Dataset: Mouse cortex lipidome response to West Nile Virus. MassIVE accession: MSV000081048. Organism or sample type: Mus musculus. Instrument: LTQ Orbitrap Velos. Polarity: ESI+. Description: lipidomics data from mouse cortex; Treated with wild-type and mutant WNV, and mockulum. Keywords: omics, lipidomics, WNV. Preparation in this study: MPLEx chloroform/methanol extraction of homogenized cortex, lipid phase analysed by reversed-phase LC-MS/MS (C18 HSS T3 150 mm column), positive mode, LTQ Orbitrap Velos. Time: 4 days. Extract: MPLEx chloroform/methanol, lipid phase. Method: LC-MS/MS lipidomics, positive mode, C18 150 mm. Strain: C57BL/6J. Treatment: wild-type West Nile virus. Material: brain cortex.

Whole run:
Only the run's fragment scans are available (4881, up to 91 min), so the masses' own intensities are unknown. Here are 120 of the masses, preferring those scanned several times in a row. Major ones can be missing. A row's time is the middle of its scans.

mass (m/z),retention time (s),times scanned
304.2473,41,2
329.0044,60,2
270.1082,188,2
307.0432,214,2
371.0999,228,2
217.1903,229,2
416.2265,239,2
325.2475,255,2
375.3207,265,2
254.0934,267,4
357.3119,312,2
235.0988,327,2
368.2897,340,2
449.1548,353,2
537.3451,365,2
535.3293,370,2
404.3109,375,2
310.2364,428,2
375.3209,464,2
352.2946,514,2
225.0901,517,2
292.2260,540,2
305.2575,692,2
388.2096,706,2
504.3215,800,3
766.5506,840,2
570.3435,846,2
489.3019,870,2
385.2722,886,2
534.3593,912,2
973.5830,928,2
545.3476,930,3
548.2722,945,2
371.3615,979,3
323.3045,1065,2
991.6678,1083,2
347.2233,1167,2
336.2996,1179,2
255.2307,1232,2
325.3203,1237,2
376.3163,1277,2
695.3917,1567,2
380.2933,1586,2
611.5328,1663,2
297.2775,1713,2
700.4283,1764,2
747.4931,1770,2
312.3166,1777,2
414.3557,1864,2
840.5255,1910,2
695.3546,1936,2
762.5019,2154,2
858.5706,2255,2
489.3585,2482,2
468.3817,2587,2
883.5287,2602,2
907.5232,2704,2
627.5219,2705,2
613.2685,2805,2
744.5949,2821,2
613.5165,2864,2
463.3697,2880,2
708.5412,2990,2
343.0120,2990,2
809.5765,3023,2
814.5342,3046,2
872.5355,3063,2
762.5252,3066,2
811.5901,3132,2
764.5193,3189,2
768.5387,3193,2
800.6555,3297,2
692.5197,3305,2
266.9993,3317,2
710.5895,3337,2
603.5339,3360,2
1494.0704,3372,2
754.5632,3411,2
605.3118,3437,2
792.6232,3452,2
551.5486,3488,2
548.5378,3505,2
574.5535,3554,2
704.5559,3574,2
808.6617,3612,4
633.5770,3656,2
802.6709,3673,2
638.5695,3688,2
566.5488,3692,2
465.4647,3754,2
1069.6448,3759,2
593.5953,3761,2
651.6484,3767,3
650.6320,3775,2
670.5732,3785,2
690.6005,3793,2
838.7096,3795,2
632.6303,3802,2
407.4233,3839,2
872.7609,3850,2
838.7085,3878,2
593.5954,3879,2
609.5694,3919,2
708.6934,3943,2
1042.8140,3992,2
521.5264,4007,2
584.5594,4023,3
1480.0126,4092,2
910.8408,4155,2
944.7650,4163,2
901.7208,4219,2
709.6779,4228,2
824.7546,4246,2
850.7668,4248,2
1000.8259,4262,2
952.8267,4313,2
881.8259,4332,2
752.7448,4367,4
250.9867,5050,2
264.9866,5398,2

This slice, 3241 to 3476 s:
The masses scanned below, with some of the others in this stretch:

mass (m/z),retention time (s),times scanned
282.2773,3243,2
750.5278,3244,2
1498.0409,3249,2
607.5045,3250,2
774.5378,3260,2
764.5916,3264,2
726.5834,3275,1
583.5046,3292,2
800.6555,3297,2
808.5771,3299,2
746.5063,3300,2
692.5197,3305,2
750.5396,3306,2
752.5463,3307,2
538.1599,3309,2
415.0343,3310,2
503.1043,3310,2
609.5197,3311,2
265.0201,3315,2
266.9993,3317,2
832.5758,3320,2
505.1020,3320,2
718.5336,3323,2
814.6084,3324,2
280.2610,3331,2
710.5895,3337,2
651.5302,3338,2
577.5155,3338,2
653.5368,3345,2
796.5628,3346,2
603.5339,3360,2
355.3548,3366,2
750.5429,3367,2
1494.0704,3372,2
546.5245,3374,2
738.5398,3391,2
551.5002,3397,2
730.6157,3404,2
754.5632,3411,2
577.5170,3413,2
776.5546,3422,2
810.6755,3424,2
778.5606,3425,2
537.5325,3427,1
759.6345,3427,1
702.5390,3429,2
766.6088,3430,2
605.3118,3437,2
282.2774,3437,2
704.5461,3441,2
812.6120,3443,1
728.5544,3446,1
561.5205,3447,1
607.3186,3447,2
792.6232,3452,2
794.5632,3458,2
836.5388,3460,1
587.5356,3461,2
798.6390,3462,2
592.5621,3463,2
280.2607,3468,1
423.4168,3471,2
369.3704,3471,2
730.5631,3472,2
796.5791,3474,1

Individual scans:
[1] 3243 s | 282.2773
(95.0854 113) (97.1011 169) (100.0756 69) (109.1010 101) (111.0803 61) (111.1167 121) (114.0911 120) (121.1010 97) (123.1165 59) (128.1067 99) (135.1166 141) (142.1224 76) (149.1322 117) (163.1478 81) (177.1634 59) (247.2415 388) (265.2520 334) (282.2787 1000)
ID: A weak lead: FA 18:1 amide, C18H35NO, [M+H]+.
Peak assignments:
- 95.0854 C7H11+
- 97.1011 C7H13+
- 100.0756 C5H10NO+
- 109.1010 C8H13+
- 111.0803 C7H11O+
- 111.1167 C8H15+
- 114.0911 C6H12NO+
- 121.1010 C9H13+
- 123.1165 C9H15+
- 128.1067 C7H14NO+
- 135.1166 C10H15+
- 142.1224 C8H16NO+
- 149.1322 C11H17+
- 247.2415 C18H31+ loss of H2O + NH3
- 265.2520 C18H33O+ loss of NH3
- 282.2787 precursor

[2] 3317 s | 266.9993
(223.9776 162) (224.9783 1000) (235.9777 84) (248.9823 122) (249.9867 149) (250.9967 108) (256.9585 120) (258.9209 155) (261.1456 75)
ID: Reads as inorganic or metal-containing ion.

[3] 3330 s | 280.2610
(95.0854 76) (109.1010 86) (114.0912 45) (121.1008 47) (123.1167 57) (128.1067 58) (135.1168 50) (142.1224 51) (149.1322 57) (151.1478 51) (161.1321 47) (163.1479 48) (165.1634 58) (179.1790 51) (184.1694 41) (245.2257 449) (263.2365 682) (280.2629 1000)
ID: Ion formula C18H34NO+; adduct and structure open. Class: Fatty Acyls.
Peak assignments:
- 95.0854 C7H11+
- 109.1010 C8H13+
- 114.0912 C6H12NO+
- 121.1008 C9H13+
- 123.1167 C9H15+
- 128.1067 C7H14NO+
- 135.1168 C10H15+
- 142.1224 C8H16NO+
- 149.1322 C11H17+
- 151.1478 C11H19+
- 163.1479 C12H19+
- 165.1634 C12H21+
- 179.1790 C13H23+
- 184.1694 C11H22NO+ loss of C7H12
- 245.2257 C18H29+ loss of H2O + NH3
- 263.2365 C18H31O+ loss of NH3
- 280.2629 precursor

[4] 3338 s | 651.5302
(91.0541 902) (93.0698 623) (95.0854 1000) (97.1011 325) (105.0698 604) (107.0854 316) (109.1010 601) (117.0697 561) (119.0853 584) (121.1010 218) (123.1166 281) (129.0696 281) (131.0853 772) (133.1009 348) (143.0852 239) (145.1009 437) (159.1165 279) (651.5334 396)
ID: Likely formula C43H72O5 ([M+H-H2O]+, ion C43H71O4+). Class: Glycerolipids.
Peak assignments:
- 91.0541 C7H7+
- 93.0698 C7H9+
- 95.0854 C7H11+
- 97.1011 C7H13+
- 105.0698 C8H9+
- 107.0854 C8H11+
- 109.1010 C8H13+
- 117.0697 C9H9+
- 119.0853 C9H11+
- 121.1010 C9H13+
- 123.1166 C9H15+
- 129.0696 C10H9+
- 131.0853 C10H11+
- 133.1009 C10H13+
- 143.0852 C11H11+
- 145.1009 C11H13+
- 159.1165 C12H15+
- 651.5334 precursor

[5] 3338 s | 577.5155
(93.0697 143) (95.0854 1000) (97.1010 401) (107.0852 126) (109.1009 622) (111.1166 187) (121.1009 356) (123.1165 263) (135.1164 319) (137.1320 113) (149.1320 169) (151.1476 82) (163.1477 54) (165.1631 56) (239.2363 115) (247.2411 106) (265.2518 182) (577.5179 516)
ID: Ion formula C37H69O4+; adduct and structure open.
Peak assignments:
- 93.0697 C7H9+
- 95.0854 C7H11+
- 97.1010 C7H13+
- 107.0852 C8H11+
- 109.1009 C8H13+
- 111.1166 C8H15+
- 121.1009 C9H13+
- 123.1165 C9H15+
- 135.1164 C10H15+
- 137.1320 C10H17+
- 149.1320 C11H17+
- 151.1476 C11H19+
- 163.1477 C12H19+
- 165.1631 C12H21+
- 239.2363 C16H31O+
- 247.2411 C18H31+
- 265.2518 C18H33O+
- 577.5179 precursor

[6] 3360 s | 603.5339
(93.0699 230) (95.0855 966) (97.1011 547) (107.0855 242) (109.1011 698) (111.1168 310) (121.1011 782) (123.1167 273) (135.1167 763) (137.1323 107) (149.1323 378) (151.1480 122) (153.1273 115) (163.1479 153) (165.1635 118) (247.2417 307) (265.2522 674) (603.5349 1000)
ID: Likely formula C39H72O5 ([M+H-H2O]+, ion C39H71O4+). Class: Glycerolipids.
Peak assignments:
- 93.0699 C7H9+
- 95.0855 C7H11+
- 97.1011 C7H13+
- 107.0855 C8H11+
- 109.1011 C8H13+
- 111.1168 C8H15+
- 121.1011 C9H13+
- 123.1167 C9H15+
- 135.1167 C10H15+
- 137.1323 C10H17+
- 149.1323 C11H17+
- 151.1480 C11H19+
- 153.1273 C10H17O+
- 163.1479 C12H19+
- 165.1635 C12H21+
- 247.2417 C18H31+
- 265.2522 C18H33O+
- 603.5349 precursor

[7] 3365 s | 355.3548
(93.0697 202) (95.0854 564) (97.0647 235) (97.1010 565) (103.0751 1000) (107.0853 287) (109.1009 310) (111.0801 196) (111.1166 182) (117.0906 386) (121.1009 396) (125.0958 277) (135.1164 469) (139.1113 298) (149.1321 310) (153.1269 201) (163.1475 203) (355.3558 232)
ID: Ion formula C23H47O2+; adduct and structure open. Class: Fatty Acyls.
Peak assignments:
- 93.0697 C7H9+
- 95.0854 C7H11+
- 97.0647 C6H9O+
- 97.1010 C7H13+
- 103.0751 C5H11O2+
- 107.0853 C8H11+
- 109.1009 C8H13+
- 111.0801 C7H11O+
- 111.1166 C8H15+
- 117.0906 C6H13O2+
- 121.1009 C9H13+
- 125.0958 C8H13O+
- 135.1164 C10H15+
- 139.1113 C9H15O+
- 149.1321 C11H17+
- 153.1269 C10H17O+
- 163.1475 C12H19+
- 355.3558 precursor

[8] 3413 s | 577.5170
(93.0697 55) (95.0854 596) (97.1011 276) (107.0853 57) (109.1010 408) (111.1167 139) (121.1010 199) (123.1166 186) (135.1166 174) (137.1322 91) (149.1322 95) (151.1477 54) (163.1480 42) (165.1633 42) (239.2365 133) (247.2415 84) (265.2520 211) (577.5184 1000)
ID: Ion formula C37H69O4+; adduct and structure open. Class: Glycerolipids.
Peak assignments:
- 93.0697 C7H9+
- 95.0854 C7H11+
- 97.1011 C7H13+
- 107.0853 C8H11+
- 109.1010 C8H13+
- 111.1167 C8H15+
- 121.1010 C9H13+
- 123.1166 C9H15+
- 135.1166 C10H15+
- 137.1322 C10H17+
- 149.1322 C11H17+
- 151.1477 C11H19+
- 163.1480 C12H19+
- 165.1633 C12H21+
- 239.2365 C16H31O+
- 247.2415 C18H31+
- 265.2520 C18H33O+
- 577.5184 precursor

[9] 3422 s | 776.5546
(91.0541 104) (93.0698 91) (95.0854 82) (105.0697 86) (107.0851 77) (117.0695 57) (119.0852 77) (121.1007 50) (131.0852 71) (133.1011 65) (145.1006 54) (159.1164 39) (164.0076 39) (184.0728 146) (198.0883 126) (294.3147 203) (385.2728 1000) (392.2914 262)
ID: Ion formula C45H79NO7P+; adduct and structure open. Class: Glycerophospholipids.
Peak assignments:
- 91.0541 C7H7+
- 93.0698 C7H9+
- 95.0854 C7H11+
- 105.0697 C8H9+
- 107.0851 C8H11+
- 117.0695 C9H9+
- 119.0852 C9H11+
- 121.1007 C9H13+
- 131.0852 C10H11+
- 133.1011 C10H13+
- 145.1006 C11H13+
- 184.0728 C5H15NO4P+
- 198.0883 C6H17NO4P+
- 294.3147 C20H40N+
- 385.2728 C25H37O3+
- 392.2914 C20H43NO4P+

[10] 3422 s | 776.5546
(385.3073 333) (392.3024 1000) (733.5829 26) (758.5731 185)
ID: A weak lead: PE 40:5, C45H80NO8P, [M+H-H2O]+.

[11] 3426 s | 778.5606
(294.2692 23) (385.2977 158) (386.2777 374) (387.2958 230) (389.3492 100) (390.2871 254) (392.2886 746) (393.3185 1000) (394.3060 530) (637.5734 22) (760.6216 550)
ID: Ion formula probably C45H79NO7P+. What was isolated is the M+2 isotope of that ion.

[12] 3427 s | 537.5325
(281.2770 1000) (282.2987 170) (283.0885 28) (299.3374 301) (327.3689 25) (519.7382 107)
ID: Ion formula C34H69N2O2+; adduct and structure open. This scan alone may not settle the call. Much of the strong signal is not assigned to this ion.

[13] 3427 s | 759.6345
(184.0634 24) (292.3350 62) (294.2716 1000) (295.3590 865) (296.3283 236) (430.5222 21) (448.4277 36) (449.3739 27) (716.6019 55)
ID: Ion formula C43H88N2O6P+; adduct and structure open. This scan alone may not settle the call.

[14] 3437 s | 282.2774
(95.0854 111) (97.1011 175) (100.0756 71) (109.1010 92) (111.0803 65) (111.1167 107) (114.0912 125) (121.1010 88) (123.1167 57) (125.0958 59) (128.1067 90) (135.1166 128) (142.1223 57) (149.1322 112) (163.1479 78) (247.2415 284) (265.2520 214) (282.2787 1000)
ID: A weak lead: FA 18:1 amide, C18H35NO, [M+H]+.
Peak assignments:
- 95.0854 C7H11+
- 97.1011 C7H13+
- 100.0756 C5H10NO+
- 109.1010 C8H13+
- 111.0803 C7H11O+
- 111.1167 C8H15+
- 114.0912 C6H12NO+
- 121.1010 C9H13+
- 123.1167 C9H15+
- 125.0958 C8H13O+
- 128.1067 C7H14NO+
- 135.1166 C10H15+
- 142.1223 C8H16NO+
- 149.1322 C11H17+
- 247.2415 C18H31+ loss of H2O + NH3
- 265.2520 C18H33O+ loss of NH3
- 282.2787 precursor

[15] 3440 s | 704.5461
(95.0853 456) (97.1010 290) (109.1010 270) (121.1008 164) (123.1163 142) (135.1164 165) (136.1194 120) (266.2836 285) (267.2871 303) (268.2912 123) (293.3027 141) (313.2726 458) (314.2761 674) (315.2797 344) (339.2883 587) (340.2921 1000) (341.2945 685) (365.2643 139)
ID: Fragments with one fitting formula: 135.1164 C10H15+, 123.1163 C9H15+, 121.1008 C9H13+, 109.1010 C8H13+, 97.1010 C7H13+, 95.0853 C7H11+. No confident formula. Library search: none.

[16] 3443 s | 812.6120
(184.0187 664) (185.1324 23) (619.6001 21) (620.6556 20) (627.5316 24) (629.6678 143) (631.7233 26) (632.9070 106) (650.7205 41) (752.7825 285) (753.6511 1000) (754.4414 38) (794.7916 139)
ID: Ion formula probably C44H88NNaO8P+. This scan alone may not settle the call.

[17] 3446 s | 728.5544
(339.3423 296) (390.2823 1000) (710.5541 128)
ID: Ion formula probably C41H79NO7P+.

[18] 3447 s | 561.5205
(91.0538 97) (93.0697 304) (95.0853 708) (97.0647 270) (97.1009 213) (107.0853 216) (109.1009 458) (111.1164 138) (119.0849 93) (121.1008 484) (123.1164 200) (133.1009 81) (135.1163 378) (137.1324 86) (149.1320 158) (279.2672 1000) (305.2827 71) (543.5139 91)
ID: Ion formula probably C37H69O3+.
Peak assignments:
- 91.0538 C7H7+
- 93.0697 C7H9+
- 95.0853 C7H11+
- 97.0647 C6H9O+
- 97.1009 C7H13+
- 107.0853 C8H11+
- 109.1009 C8H13+
- 111.1164 C8H15+
- 119.0849 C9H11+
- 121.1008 C9H13+
- 123.1164 C9H15+
- 133.1009 C10H13+
- 135.1163 C10H15+
- 137.1324 C10H17+
- 149.1320 C11H17+
- 279.2672 C19H35O+
- 305.2827 C21H37O+
- 543.5139 C37H67O2+ loss of H2O

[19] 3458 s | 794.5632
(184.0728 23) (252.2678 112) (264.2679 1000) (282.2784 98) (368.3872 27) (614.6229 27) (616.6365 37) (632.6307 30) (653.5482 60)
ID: Probably PE 40:5, C45H80NO8P, as [M+H]+.
Peak assignments:
- 252.2678 C17H34N+
- 264.2679 C18H34N+
- 282.2784 C18H36NO+
- 653.5482 C43H73O4+

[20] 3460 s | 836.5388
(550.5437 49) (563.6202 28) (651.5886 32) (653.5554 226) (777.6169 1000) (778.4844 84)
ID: Ion formula probably C46H79NO10P+. This scan alone may not settle the call.

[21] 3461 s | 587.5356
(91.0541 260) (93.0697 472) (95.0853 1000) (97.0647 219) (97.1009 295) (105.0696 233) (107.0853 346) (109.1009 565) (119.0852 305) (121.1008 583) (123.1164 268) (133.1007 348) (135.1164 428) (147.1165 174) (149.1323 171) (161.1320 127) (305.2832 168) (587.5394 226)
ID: Ion formula probably C39H71O3+.
Peak assignments:
- 91.0541 C7H7+
- 93.0697 C7H9+
- 95.0853 C7H11+
- 97.0647 C6H9O+
- 97.1009 C7H13+
- 105.0696 C8H9+
- 107.0853 C8H11+
- 109.1009 C8H13+
- 119.0852 C9H11+
- 121.1008 C9H13+
- 123.1164 C9H15+
- 133.1007 C10H13+
- 135.1164 C10H15+
- 147.1165 C11H15+
- 149.1323 C11H17+
- 161.1320 C12H17+
- 305.2832 C21H37O+
- 587.5394 precursor

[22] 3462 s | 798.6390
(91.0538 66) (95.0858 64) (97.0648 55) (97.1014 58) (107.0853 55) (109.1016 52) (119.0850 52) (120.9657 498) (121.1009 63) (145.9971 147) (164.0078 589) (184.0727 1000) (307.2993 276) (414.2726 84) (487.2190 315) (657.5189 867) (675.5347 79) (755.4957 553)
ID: Fragments with one fitting formula: 121.1009 C9H13+, 119.0850 C9H11+, 109.1016 C8H13+, 107.0853 C8H11+, 97.1014 C7H13+, 97.0648 C6H9O+, 95.0858 C7H11+, 91.0538 C7H7+. No confident formula. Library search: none.

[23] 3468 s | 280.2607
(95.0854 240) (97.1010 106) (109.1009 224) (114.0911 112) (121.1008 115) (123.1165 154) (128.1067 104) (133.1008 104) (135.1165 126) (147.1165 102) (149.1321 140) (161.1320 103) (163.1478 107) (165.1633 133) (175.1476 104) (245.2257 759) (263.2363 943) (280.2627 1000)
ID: Formula only (level 4): C18H33NO, [M+H]+.
Peak assignments:
- 95.0854 C7H11+
- 97.1010 C7H13+
- 109.1009 C8H13+
- 114.0911 C6H12NO+
- 121.1008 C9H13+
- 123.1165 C9H15+
- 128.1067 C7H14NO+
- 133.1008 C10H13+
- 135.1165 C10H15+
- 147.1165 C11H15+
- 149.1321 C11H17+
- 163.1478 C12H19+
- 165.1633 C12H21+
- 245.2257 C18H29+ loss of H2O + NH3
- 263.2363 C18H31O+ loss of NH3
- 280.2627 precursor

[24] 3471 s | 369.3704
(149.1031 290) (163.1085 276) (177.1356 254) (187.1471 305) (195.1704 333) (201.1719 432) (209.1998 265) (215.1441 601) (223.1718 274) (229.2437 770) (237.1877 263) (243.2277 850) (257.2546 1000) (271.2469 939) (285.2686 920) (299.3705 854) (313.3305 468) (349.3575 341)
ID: Ion formula probably C24H49O2+. This scan alone may not settle the call. Much of the strong signal is not assigned to this ion.

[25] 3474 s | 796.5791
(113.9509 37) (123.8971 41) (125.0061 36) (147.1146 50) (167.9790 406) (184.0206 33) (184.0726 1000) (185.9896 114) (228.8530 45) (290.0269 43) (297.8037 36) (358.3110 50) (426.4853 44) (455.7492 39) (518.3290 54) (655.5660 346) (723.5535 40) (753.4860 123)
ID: Ion formula C45H83NO8P+; adduct and structure open. Class: Glycerophospholipids. This scan alone may not settle the call.
Peak assignments:
- 184.0726 C5H15NO4P+
- 358.3110 C24H40NO+
- 655.5660 C43H75O4+

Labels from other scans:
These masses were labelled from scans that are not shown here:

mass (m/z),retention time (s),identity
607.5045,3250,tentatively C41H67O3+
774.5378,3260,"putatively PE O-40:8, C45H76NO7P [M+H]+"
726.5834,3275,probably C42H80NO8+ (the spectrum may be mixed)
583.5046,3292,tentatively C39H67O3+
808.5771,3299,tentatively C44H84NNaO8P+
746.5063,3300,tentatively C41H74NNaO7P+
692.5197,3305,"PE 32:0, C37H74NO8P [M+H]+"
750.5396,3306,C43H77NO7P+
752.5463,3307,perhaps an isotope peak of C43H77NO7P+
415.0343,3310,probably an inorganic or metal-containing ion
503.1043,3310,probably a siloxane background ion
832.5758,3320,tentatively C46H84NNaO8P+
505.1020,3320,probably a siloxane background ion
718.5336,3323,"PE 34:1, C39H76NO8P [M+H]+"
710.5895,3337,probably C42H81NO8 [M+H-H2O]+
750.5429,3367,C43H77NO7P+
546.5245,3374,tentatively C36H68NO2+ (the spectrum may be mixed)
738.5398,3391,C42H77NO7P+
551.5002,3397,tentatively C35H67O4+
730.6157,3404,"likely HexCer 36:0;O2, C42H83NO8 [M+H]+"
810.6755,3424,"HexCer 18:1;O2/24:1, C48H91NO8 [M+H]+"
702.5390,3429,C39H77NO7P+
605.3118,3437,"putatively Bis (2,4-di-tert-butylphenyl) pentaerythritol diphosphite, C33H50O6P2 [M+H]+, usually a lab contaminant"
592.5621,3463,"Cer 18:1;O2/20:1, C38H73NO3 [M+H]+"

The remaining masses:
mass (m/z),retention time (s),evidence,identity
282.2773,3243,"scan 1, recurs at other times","tentatively FA 18:1 amide, C18H35NO [M+H]+, usually a lab contaminant (perhaps background, or a peak's tail)"
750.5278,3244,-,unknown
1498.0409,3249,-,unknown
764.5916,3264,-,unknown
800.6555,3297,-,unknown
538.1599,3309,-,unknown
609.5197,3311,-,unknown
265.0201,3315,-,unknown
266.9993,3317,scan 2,probably an inorganic or metal-containing ion
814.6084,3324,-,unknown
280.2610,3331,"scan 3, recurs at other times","C18H34NO+ (perhaps background, or a peak's tail)"
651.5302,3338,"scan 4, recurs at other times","probably C43H72O5 [M+H-H2O]+ (perhaps background, or a peak's tail)"
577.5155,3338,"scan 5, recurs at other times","C37H69O4+ (perhaps background, or a peak's tail)"
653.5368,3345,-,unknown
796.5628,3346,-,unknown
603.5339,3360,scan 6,probably C39H72O5 [M+H-H2O]+
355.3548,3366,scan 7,C23H47O2+
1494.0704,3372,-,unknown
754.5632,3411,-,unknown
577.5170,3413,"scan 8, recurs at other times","C37H69O4+ (perhaps background, or a peak's tail)"
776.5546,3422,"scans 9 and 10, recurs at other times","tentatively PE 40:5, C45H80NO8P [M+H-H2O]+ (perhaps background, or a peak's tail)"
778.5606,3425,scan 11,perhaps an isotope peak of C45H79NO7P+
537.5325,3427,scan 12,probably C34H69N2O2+ (the spectrum may be mixed)
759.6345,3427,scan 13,probably C43H88N2O6P+
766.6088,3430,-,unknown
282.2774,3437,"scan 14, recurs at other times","tentatively FA 18:1 amide, C18H35NO [M+H]+, usually a lab contaminant (perhaps background, or a peak's tail)"
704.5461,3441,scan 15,unknown
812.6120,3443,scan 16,tentatively C44H88NNaO8P+
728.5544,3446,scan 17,tentatively C41H79NO7P+
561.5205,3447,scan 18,tentatively C37H69O3+
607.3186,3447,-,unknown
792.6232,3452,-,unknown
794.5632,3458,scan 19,"likely PE 40:5, C45H80NO8P [M+H]+"
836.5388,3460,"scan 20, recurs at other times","tentatively C46H79NO10P+ (perhaps background, or a peak's tail)"
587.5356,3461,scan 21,tentatively C39H71O3+
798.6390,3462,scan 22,unknown
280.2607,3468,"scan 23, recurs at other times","probably C18H33NO [M+H]+ (perhaps background, or a peak's tail)"
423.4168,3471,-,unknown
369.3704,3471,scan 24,tentatively C24H49O2+ (the spectrum may be mixed)
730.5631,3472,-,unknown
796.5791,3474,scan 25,probably C45H83NO8P+